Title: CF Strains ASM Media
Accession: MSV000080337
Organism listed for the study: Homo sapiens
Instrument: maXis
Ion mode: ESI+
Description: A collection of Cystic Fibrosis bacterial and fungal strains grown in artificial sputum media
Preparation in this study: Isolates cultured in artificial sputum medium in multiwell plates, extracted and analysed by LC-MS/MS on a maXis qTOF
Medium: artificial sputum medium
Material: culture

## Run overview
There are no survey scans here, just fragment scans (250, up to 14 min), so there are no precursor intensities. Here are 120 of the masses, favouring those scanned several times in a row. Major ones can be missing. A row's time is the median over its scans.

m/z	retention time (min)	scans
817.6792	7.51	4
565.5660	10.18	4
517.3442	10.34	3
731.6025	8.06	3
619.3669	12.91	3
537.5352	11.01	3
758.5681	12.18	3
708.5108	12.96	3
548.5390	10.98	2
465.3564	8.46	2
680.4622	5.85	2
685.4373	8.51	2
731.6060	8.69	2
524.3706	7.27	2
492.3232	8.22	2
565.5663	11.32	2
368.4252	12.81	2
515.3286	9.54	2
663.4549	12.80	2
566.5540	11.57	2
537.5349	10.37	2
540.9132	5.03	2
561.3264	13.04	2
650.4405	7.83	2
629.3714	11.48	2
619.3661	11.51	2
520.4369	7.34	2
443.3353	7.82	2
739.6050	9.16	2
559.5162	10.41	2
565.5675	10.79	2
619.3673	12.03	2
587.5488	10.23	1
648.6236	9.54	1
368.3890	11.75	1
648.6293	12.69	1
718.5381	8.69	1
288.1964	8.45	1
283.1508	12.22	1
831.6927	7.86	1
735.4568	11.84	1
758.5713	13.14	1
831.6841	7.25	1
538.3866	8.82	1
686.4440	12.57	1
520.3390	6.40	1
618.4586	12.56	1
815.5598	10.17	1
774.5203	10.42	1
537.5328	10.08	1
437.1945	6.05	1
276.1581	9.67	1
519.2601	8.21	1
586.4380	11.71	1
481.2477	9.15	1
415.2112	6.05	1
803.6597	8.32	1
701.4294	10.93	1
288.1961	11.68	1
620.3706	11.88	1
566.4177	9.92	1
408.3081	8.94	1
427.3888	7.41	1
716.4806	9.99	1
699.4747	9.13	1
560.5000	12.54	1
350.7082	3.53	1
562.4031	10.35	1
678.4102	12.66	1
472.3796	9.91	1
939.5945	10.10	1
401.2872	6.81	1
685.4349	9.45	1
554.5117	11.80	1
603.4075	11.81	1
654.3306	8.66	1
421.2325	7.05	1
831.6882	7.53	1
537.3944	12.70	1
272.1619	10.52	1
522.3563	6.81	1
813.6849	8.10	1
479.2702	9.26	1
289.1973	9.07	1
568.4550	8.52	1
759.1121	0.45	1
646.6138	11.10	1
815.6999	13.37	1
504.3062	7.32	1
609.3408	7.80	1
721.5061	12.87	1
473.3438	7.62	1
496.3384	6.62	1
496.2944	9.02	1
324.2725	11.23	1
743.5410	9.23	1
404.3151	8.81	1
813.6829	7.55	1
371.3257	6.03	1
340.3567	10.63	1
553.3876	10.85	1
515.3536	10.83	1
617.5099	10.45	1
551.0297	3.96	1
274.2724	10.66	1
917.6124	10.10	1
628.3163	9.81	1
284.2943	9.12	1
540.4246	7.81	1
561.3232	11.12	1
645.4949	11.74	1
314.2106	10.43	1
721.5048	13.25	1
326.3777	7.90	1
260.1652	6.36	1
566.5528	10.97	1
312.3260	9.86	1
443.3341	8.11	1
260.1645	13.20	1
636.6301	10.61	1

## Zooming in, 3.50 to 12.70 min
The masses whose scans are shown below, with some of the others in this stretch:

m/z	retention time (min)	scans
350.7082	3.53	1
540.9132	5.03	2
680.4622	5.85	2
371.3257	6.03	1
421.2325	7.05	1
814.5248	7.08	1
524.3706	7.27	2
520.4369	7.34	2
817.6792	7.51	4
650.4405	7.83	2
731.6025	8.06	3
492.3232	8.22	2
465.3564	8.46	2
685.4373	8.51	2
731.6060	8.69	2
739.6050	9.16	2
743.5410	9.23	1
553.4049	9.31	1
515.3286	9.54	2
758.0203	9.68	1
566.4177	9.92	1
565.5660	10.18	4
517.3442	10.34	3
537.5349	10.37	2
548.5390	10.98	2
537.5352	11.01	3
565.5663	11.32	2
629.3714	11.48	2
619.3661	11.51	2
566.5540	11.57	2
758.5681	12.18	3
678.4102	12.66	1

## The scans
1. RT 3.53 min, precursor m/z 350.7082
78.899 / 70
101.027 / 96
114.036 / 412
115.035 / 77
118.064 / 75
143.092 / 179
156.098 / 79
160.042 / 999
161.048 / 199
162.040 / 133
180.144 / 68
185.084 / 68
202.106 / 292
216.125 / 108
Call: Low-mass fragments fit 143.092 C5H11N4O+.

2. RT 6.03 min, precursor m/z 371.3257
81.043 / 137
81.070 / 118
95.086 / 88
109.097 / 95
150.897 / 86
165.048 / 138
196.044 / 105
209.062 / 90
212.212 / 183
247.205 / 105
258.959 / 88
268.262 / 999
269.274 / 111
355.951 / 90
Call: Composition C21H43N2O3+; not identified further. (p = 0.95).
Peak formulas, by exact mass: 81.070 C6H9+; 95.086 C7H11+; 268.262 C17H34NO+

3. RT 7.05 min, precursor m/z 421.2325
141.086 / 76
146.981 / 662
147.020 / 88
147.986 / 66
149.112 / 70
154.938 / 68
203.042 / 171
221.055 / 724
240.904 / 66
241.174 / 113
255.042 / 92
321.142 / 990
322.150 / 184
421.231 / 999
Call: [M+Na]+ of C18H39O7P; best candidate, uncertain: Tri(butoxyethyl)phosphate, CCCCOCCOP(=O)(OCCOCCCC)OCCOCCCC. (p = 0.62).
Peak formulas, by exact mass: 146.981 C2H5NaO4P+; 221.055 C6H15NaO5P+; 321.142 C12H27NaO6P+; 421.231 C18H39NaO7P+ (precursor)
Chance of each structure for C18H39O7P [M+Na]+: Tri(butoxyethyl)phosphate, CCCCOCCOP(=O)(OCCOCCCC)OCCOCCCC: 68%; not listed: 32%

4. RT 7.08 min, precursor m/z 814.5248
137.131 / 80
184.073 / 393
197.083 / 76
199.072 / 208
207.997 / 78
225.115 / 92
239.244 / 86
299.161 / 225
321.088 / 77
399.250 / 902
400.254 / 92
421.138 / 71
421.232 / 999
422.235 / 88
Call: Elutes with scan 3, and together they fit one molecule, C18H39O7P, as [M+Na]+ there and [2M+NH4]+ here. [2M+NH4]+ of C18H39O7P; a weak lead is Tri(butoxyethyl)phosphate, CCCCOCCOP(=O)(OCCOCCCC)OCCOCCCC or something close to it. Another ion of the same compound would help confirm this. (p = 0.58).
Peak formulas, by exact mass: 137.131 C10H17+; 184.073 C5H15NO4P+; 199.072 C6H16O5P+; 299.161 C12H28O6P+

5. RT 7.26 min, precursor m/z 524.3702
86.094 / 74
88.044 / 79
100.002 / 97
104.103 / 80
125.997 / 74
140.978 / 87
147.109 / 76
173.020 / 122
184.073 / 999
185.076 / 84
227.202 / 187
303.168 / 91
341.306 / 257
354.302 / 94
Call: Composition C26H55NO7P+; not identified further. (p = 1.00). Likely class: Glycerophospholipids.
Peak formulas, by exact mass: 100.002 C3H2NO3+; 173.020 C3H10O6P+; 184.073 C5H15NO4P+; 227.202 C14H27O2+; 341.306 C21H41O3+; 354.302 C21H40NO3+

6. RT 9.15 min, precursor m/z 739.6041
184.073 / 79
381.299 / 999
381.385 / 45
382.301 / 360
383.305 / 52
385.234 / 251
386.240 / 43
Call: Composition C42H84NaO8+; not identified further. (p = 0.96)

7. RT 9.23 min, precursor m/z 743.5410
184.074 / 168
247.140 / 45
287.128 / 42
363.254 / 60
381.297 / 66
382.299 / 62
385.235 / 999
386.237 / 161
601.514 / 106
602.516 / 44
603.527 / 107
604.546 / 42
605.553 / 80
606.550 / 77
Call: Best ion formula, uncertain: C41H77NO8P+. What was isolated is the M+1 isotope of that ion. (p = 0.51)

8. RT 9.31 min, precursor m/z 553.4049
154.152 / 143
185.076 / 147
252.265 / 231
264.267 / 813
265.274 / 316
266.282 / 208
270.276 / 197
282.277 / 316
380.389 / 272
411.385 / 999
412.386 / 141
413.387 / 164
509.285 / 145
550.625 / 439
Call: Best ion formula, uncertain: C28H59NO7P+. What was isolated is the M+1 isotope of that ion.

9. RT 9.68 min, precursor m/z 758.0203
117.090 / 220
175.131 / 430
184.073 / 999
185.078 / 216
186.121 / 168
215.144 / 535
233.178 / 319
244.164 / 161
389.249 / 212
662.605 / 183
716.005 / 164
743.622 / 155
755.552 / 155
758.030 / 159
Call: No confident match or formula.

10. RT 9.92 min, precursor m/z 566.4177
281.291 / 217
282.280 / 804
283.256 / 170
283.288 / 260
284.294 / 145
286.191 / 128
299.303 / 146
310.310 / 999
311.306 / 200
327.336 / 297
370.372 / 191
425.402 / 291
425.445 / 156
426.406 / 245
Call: Best ion formula, uncertain: C29H61NO7P+. (p = 0.57).
Peak formulas, by exact mass: 282.280 C18H36NO+; 284.294 C18H38NO+; 310.310 C20H40NO+; 425.402 C27H53O3+

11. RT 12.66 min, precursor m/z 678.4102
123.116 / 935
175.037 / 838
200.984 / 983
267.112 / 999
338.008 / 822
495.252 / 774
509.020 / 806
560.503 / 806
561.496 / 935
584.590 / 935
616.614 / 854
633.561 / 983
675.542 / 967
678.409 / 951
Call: [M+H]+ of PE 32:7, C37H60NO8P (rule-based lipid annotation).
Peak formulas, by exact mass: 123.116 C9H15+; 175.037 C3H12O6P+; 495.252 C26H40O7P+; 678.409 C37H61NO8P+ (precursor)

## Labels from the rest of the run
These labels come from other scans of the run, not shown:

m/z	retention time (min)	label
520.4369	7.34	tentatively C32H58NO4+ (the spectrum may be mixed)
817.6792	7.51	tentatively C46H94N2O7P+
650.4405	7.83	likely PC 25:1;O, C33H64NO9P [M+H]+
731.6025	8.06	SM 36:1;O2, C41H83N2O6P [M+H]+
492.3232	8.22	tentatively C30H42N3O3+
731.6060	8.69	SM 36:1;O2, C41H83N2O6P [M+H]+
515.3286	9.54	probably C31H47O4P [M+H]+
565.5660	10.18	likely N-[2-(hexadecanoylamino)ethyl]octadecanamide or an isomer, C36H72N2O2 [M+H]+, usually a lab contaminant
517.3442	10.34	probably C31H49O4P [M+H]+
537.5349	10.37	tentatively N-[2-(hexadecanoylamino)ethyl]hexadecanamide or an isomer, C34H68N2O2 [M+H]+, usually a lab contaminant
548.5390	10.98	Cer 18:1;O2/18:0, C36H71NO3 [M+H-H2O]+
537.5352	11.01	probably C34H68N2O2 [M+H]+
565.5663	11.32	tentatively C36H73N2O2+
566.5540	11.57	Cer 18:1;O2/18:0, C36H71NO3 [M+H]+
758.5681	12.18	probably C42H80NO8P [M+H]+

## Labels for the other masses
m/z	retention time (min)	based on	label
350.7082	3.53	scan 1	unlabelled
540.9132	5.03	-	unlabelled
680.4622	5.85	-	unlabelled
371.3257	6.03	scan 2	C21H43N2O3+
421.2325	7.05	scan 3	tentatively Tri(butoxyethyl)phosphate, C18H39O7P [M+Na]+, usually a lab contaminant
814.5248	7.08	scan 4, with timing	probably [2M+NH4]+ of the molecule that gives 421.2325 (tentatively Tri(butoxyethyl)phosphate), usually a lab contaminant
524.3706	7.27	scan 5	C26H55NO7P+
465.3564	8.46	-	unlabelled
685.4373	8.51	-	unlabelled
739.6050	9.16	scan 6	C42H84NaO8+
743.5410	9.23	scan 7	perhaps an isotope peak of C41H77NO8P+
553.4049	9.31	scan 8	perhaps an isotope peak of C28H59NO7P+
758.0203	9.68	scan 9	unlabelled
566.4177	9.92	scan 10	tentatively C29H61NO7P+
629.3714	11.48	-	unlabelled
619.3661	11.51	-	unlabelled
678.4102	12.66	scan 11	PE 32:7, C37H60NO8P [M+H]+

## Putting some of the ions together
- At 7.05 min, 2 masses probably come from one molecule, tentatively Tri(butoxyethyl)phosphate (C18H39O7P), usually a lab contaminant: 421.2325 [M+Na]+ and 814.5248 [2M+NH4]+.